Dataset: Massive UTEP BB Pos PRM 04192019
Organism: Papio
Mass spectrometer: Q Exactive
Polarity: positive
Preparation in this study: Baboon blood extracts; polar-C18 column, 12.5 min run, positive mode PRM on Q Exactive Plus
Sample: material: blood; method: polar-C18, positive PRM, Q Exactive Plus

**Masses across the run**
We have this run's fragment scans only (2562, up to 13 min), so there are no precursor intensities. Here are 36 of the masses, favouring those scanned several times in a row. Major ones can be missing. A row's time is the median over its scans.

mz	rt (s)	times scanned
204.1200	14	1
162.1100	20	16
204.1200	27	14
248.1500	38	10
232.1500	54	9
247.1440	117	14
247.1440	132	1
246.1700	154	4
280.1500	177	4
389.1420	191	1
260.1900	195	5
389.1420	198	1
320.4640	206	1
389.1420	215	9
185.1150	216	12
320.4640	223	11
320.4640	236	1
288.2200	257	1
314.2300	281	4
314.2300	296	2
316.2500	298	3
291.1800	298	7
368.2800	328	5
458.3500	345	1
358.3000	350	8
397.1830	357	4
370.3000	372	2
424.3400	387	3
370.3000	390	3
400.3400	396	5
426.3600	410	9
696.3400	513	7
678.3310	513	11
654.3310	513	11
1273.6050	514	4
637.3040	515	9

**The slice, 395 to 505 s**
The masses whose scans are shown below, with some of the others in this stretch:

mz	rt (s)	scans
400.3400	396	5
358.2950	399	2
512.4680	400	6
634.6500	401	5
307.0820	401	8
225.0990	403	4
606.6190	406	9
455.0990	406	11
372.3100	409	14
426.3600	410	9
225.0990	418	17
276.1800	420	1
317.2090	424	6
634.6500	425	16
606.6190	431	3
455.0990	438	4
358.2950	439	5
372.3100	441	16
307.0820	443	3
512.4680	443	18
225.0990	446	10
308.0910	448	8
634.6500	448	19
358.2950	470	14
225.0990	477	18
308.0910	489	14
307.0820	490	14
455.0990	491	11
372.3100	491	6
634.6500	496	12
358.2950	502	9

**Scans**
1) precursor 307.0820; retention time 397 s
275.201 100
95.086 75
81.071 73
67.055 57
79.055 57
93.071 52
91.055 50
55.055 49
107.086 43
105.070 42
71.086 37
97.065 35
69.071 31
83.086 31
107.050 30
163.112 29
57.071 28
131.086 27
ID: By mass alone: 131.086 C10H11+, 107.086 C8H11+, 105.070 C8H9+, 95.086 C7H11+, 93.071 C7H9+, 91.055 C7H7+, 83.086 C6H11+, 81.071 C6H9+, 79.055 C6H7+, 71.086 C5H11+, 69.071 C5H9+, 67.055 C5H7+, 57.071 C4H9+, 55.055 C4H7+. Commonly read as 91.055 (benzyl or tropylium), though other structures fit. Formula: undetermined. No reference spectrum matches.

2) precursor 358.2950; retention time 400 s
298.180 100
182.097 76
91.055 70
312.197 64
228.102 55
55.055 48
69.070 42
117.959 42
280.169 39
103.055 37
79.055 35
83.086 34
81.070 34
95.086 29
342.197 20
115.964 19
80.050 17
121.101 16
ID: Best ion formula, uncertain: C20H40NO4+. A better scan would help confirm this.
Assigned peaks: 55.055 = C4H7+; 69.070 = C5H9+; 79.055 = C6H7+; 80.050 = C5H6N+; 81.070 = C6H9+; 83.086 = C6H11+; 91.055 = C7H7+; 95.086 = C7H11+; 103.055 = C8H7+; 121.101 = C9H13+

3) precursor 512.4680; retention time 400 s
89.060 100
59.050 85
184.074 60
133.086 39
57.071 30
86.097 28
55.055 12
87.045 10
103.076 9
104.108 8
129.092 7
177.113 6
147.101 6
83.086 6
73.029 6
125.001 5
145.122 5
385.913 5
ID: By mass alone: 104.108 C5H14NO+, 89.060 C4H9O2+, 87.045 C4H7O2+, 86.097 C5H12N+, 83.086 C6H11+, 73.029 C3H5O2+, 59.050 C3H7O+, 57.071 C4H9+, 55.055 C4H7+. Commonly read as 89.060 (polyethylene glycol unit), though other structures fit. Formula: undetermined. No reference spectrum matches.

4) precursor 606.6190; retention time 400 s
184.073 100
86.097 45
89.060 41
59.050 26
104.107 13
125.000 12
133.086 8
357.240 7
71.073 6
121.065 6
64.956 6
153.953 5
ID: By mass alone: 104.107 C5H14NO+, 89.060 C4H9O2+, 86.097 C5H12N+, 59.050 C3H7O+. Commonly read as 89.060 (polyethylene glycol unit), though other structures fit. Formula: undetermined. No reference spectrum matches.

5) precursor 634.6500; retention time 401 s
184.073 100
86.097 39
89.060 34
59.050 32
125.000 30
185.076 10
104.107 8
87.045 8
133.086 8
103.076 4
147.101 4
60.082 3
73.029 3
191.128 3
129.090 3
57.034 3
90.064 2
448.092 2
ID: By mass alone: 104.107 C5H14NO+, 89.060 C4H9O2+, 87.045 C4H7O2+, 86.097 C5H12N+, 59.050 C3H7O+. Commonly read as 89.060 (polyethylene glycol unit), though other structures fit. Formula: undetermined. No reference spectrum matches.

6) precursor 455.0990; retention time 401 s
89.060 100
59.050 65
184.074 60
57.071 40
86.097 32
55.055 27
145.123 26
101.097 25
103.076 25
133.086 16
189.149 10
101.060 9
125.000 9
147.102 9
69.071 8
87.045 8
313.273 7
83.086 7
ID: By mass alone: 89.060 C4H9O2+, 87.045 C4H7O2+, 86.097 C5H12N+, 83.086 C6H11+, 69.071 C5H9+, 59.050 C3H7O+, 57.071 C4H9+, 55.055 C4H7+. Commonly read as 89.060 (polyethylene glycol unit), though other structures fit. Formula: undetermined. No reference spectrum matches.

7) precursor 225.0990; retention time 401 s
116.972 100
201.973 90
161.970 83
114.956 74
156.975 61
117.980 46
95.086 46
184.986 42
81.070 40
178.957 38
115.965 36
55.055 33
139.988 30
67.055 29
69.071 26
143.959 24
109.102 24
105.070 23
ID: Likely inorganic or metal-containing ion. A better scan would help confirm this.

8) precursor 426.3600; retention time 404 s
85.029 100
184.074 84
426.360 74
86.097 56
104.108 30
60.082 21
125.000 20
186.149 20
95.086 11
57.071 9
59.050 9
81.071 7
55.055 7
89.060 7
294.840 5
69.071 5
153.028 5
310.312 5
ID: By mass alone: 104.108 C5H14NO+, 95.086 C7H11+, 89.060 C4H9O2+, 86.097 C5H12N+, 85.029 C4H5O2+, 81.071 C6H9+, 69.071 C5H9+, 60.082 C3H10N+, 59.050 C3H7O+, 57.071 C4H9+, 55.055 C4H7+. Commonly read as 104.108 (choline), 85.029 (the acylcarnitine marker), though other structures fit. Formula: undetermined. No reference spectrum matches.

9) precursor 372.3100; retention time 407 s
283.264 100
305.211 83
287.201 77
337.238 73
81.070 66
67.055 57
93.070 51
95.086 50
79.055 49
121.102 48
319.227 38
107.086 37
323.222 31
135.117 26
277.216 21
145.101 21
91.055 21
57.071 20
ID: Ion C21H42NO4+, likely [M+NH4]+ of C21H38O4; structure open.
Assigned peaks: 57.071 = C4H9+; 67.055 = C5H7+; 79.055 = C6H7+; 81.070 = C6H9+; 91.055 = C7H7+; 93.070 = C7H9+; 95.086 = C7H11+; 107.086 = C8H11+; 121.102 = C9H13+; 135.117 = C10H15+; 145.101 = C11H13+; 277.216 = C18H29O2+; 283.264 = C18H35O2+

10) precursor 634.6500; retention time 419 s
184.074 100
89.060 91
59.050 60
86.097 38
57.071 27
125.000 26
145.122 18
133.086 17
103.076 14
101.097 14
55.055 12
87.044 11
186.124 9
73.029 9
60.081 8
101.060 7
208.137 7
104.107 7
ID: By mass alone: 104.107 C5H14NO+, 89.060 C4H9O2+, 87.044 C4H7O2+, 86.097 C5H12N+, 73.029 C3H5O2+, 60.081 C3H10N+, 59.050 C3H7O+, 57.071 C4H9+, 55.055 C4H7+. Commonly read as 89.060 (polyethylene glycol unit), though other structures fit. Formula: undetermined. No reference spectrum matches.

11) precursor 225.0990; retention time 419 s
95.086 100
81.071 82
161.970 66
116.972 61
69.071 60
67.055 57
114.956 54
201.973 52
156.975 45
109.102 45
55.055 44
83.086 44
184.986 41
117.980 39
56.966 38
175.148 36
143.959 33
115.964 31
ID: Likely inorganic or metal-containing ion. A better scan would help confirm this.

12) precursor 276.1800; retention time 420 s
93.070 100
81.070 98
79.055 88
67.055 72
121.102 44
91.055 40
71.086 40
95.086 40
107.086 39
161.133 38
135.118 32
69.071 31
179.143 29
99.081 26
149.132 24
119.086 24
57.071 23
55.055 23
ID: Best ion formula, uncertain: C13H26NO5+.
Assigned peaks: 55.055 = C4H7+; 57.071 = C4H9+; 67.055 = C5H7+; 69.071 = C5H9+; 71.086 = C5H11+; 79.055 = C6H7+; 81.070 = C6H9+; 91.055 = C7H7+; 93.070 = C7H9+; 95.086 = C7H11+; 99.081 = C6H11O+; 107.086 = C8H11+; 119.086 = C9H11+; 121.102 = C9H13+; 135.118 = C10H15+; 149.132 = C11H17+; 161.133 = C12H17+; 179.143 = C12H19O+

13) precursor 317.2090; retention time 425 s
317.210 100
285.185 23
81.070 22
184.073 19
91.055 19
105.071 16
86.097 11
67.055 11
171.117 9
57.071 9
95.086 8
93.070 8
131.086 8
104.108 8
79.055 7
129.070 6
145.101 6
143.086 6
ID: Neutral losses: CH4O to 285.185. By mass alone: 131.086 C10H11+, 129.070 C10H9+, 105.071 C8H9+, 104.108 C5H14NO+, 95.086 C7H11+, 93.070 C7H9+, 91.055 C7H7+, 86.097 C5H12N+, 81.070 C6H9+, 79.055 C6H7+, 67.055 C5H7+, 57.071 C4H9+. Commonly read as 104.108 (choline), 91.055 (benzyl or tropylium), though other structures fit. Formula: undetermined. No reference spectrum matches.

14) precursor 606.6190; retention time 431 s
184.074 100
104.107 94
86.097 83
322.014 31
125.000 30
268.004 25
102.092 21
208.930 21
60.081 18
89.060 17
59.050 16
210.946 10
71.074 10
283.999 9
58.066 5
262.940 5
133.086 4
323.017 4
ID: By mass alone: 104.107 C5H14NO+, 89.060 C4H9O2+, 86.097 C5H12N+, 60.081 C3H10N+, 59.050 C3H7O+, 58.066 C3H8N+. Commonly read as 104.107 (choline), 89.060 (polyethylene glycol unit), though other structures fit. Formula: undetermined. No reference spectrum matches.

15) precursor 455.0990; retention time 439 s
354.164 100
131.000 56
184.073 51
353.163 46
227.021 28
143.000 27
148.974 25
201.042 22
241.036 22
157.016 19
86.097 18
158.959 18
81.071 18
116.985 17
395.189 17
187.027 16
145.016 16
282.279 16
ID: By mass alone: 86.097 C5H12N+, 81.071 C6H9+. Formula: undetermined. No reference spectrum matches.

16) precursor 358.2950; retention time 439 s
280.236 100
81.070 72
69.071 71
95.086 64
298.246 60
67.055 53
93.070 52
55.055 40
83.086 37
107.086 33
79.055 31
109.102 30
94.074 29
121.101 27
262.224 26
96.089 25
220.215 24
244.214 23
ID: The ion is C20H40NO4+. A better scan would help confirm this.
Assigned peaks: 55.055 = C4H7+; 67.055 = C5H7+; 69.071 = C5H9+; 79.055 = C6H7+; 81.070 = C6H9+; 83.086 = C6H11+; 93.070 = C7H9+; 95.086 = C7H11+; 107.086 = C8H11+; 109.102 = C8H13+; 121.101 = C9H13+

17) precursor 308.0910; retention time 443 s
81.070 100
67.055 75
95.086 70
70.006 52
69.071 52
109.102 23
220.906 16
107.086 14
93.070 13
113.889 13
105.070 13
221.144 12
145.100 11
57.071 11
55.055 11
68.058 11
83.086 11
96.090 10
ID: Tentative formulas, best first: C18H14NO4+ 0.62; C10H18N3O6S+ 0.19. If C18H14NO4+: assigned ions: 105.070 C8H9+, 67.055 C5H7+, 55.055 C4H7+. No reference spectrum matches. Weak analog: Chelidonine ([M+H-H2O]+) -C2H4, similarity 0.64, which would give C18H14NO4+.

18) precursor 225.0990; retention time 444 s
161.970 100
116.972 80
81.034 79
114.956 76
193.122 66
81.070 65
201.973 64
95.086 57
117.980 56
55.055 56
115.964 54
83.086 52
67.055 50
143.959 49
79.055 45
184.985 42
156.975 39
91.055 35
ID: Likely inorganic or metal-containing ion. A better scan would help confirm this.

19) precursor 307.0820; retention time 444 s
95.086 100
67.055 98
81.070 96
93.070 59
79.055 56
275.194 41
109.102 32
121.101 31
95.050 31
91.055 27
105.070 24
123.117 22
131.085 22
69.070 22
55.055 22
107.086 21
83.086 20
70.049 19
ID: Tentative formulas, best first: C15H15O7+ 0.51. If C15H15O7+: assigned product ions: 131.085 C10H11+, 107.086 C8H11+, 105.070 C8H9+, 95.086 C7H11+, 95.050 C6H7O+, 93.070 C7H9+, 91.055 C7H7+, 81.070 C6H9+, 79.055 C6H7+, 69.070 C5H9+, 67.055 C5H7+, 55.055 C4H7+. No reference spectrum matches.

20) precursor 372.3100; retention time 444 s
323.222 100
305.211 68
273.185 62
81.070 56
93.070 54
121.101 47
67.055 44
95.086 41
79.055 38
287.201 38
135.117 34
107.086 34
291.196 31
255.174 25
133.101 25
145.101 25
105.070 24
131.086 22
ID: Best ion formula, uncertain: C21H42NO4+. A better scan would help confirm this.
Assigned peaks: 67.055 = C5H7+; 79.055 = C6H7+; 81.070 = C6H9+; 93.070 = C7H9+; 95.086 = C7H11+; 105.070 = C8H9+; 107.086 = C8H11+; 121.101 = C9H13+; 131.086 = C10H11+; 133.101 = C10H13+; 135.117 = C10H15+; 145.101 = C11H13+

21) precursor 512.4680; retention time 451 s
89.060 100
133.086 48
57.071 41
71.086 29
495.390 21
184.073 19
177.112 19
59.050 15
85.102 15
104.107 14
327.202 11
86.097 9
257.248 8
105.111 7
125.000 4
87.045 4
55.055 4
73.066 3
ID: Best ion formula, uncertain: C31H62NO4+. This spectrum alone may not be enough to confirm it.
Assigned peaks: 57.071 = C4H9+; 59.050 = C3H7O+; 71.086 = C5H11+; 85.102 = C6H13+; 86.097 = C5H12N+; 104.107 = C5H14NO+; 257.248 = C16H33O2+

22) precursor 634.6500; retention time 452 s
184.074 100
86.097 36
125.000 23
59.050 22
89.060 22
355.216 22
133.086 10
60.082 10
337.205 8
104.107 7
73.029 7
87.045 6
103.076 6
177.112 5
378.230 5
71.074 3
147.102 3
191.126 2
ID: By mass alone: 104.107 C5H14NO+, 89.060 C4H9O2+, 87.045 C4H7O2+, 86.097 C5H12N+, 73.029 C3H5O2+, 60.082 C3H10N+, 59.050 C3H7O+. Commonly read as 89.060 (polyethylene glycol unit), though other structures fit. Formula: undetermined. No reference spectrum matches.

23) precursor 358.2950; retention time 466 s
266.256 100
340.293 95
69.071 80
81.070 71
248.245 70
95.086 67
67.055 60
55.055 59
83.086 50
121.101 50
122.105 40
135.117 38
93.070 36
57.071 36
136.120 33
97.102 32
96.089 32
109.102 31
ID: Best ion formula, uncertain: C20H40NO4+. A better scan would help confirm this.
Assigned peaks: 55.055 = C4H7+; 57.071 = C4H9+; 67.055 = C5H7+; 69.071 = C5H9+; 81.070 = C6H9+; 83.086 = C6H11+; 93.070 = C7H9+; 95.086 = C7H11+; 97.102 = C7H13+; 109.102 = C8H13+; 121.101 = C9H13+; 135.117 = C10H15+

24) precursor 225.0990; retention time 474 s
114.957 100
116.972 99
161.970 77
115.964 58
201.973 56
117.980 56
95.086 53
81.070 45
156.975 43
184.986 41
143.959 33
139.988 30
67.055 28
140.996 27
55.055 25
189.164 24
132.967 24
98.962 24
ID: Likely inorganic or metal-containing ion. A better scan would help confirm this.

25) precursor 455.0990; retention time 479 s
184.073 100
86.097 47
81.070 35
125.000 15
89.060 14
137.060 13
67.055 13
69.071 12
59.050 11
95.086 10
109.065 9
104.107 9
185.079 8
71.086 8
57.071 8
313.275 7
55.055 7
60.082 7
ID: By mass alone: 104.107 C5H14NO+, 95.086 C7H11+, 89.060 C4H9O2+, 86.097 C5H12N+, 81.070 C6H9+, 71.086 C5H11+, 69.071 C5H9+, 67.055 C5H7+, 60.082 C3H10N+, 59.050 C3H7O+, 57.071 C4H9+, 55.055 C4H7+. Formula: undetermined. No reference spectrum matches.

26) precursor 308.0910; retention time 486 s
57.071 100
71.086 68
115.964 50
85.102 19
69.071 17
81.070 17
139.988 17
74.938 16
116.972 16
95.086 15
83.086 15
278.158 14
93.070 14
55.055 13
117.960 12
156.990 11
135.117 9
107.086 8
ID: By mass alone: 107.086 C8H11+, 95.086 C7H11+, 93.070 C7H9+, 85.102 C6H13+, 83.086 C6H11+, 81.070 C6H9+, 71.086 C5H11+, 69.071 C5H9+, 57.071 C4H9+, 55.055 C4H7+. Formula: undetermined. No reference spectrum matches.

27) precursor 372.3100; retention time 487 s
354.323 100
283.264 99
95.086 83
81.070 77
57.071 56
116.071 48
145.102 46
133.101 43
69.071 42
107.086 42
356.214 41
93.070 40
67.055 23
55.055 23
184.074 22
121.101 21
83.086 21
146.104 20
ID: Best ion formula, uncertain: C21H42NO4+.
Assigned peaks: 55.055 = C4H7+; 57.071 = C4H9+; 67.055 = C5H7+; 69.071 = C5H9+; 81.070 = C6H9+; 83.086 = C6H11+; 93.070 = C7H9+; 95.086 = C7H11+; 107.086 = C8H11+; 121.101 = C9H13+; 133.101 = C10H13+; 145.102 = C11H13+; 283.264 = C18H35O2+

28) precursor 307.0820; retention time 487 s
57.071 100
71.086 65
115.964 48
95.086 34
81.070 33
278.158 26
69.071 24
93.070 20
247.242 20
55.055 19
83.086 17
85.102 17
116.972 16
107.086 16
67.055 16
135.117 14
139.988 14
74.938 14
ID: By mass alone: 107.086 C8H11+, 95.086 C7H11+, 93.070 C7H9+, 85.102 C6H13+, 83.086 C6H11+, 81.070 C6H9+, 71.086 C5H11+, 69.071 C5H9+, 67.055 C5H7+, 57.071 C4H9+, 55.055 C4H7+. Formula: undetermined. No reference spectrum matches.

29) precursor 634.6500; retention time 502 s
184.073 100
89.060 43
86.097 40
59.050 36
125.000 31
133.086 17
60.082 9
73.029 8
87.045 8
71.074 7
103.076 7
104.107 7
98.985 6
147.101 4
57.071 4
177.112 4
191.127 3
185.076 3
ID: By mass alone: 104.107 C5H14NO+, 89.060 C4H9O2+, 87.045 C4H7O2+, 86.097 C5H12N+, 73.029 C3H5O2+, 60.082 C3H10N+, 59.050 C3H7O+. Commonly read as 89.060 (polyethylene glycol unit), though other structures fit. Formula: undetermined. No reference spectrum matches.

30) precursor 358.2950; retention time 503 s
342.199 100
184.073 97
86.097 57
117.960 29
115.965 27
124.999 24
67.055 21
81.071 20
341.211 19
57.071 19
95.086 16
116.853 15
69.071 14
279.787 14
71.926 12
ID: By mass alone: 95.086 C7H11+, 86.097 C5H12N+, 81.071 C6H9+, 69.071 C5H9+, 67.055 C5H7+, 57.071 C4H9+. Formula: undetermined. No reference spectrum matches.

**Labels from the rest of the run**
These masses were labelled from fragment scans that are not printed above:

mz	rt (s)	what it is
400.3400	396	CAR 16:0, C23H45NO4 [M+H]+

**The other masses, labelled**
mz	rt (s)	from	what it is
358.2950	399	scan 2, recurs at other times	tentatively C20H40NO4+ (perhaps background, or a peak's tail)
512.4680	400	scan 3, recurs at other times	unassigned (perhaps background, or a peak's tail)
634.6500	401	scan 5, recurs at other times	unassigned (perhaps background, or a peak's tail)
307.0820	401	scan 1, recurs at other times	unassigned (perhaps background, or a peak's tail)
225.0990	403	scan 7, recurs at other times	probably an inorganic or metal-containing ion (perhaps background, or a peak's tail)
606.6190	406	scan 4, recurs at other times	unassigned (perhaps background, or a peak's tail)
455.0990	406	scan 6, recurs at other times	unassigned (perhaps background, or a peak's tail)
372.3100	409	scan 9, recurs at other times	probably C21H38O4 [M+NH4]+ (perhaps background, or a peak's tail)
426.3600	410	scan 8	unassigned
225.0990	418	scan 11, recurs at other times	probably an inorganic or metal-containing ion (perhaps background, or a peak's tail)
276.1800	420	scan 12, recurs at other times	tentatively C13H26NO5+ (perhaps background, or a peak's tail)
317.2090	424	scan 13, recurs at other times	unassigned (perhaps background, or a peak's tail)
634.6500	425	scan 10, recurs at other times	unassigned (perhaps background, or a peak's tail)
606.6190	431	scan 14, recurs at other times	unassigned (perhaps background, or a peak's tail)
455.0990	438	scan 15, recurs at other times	unassigned (perhaps background, or a peak's tail)
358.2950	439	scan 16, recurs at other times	probably C20H40NO4+ (perhaps background, or a peak's tail)
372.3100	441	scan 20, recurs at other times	tentatively C21H42NO4+ (perhaps background, or a peak's tail)
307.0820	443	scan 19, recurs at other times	unassigned (perhaps background, or a peak's tail)
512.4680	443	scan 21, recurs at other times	tentatively C31H62NO4+ (perhaps background, or a peak's tail)
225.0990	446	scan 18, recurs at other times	probably an inorganic or metal-containing ion (perhaps background, or a peak's tail)
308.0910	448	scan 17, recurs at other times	unassigned (perhaps background, or a peak's tail)
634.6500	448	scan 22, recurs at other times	unassigned (perhaps background, or a peak's tail)
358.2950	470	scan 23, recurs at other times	tentatively C20H40NO4+ (perhaps background, or a peak's tail)
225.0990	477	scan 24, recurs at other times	probably an inorganic or metal-containing ion (perhaps background, or a peak's tail)
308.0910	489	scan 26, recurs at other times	unassigned (perhaps background, or a peak's tail)
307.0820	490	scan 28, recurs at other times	unassigned (perhaps background, or a peak's tail)
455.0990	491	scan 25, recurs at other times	unassigned (perhaps background, or a peak's tail)
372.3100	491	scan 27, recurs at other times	tentatively C21H42NO4+ (perhaps background, or a peak's tail)
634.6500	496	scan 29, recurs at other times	unassigned (perhaps background, or a peak's tail)
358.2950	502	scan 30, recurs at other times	unassigned (perhaps background, or a peak's tail)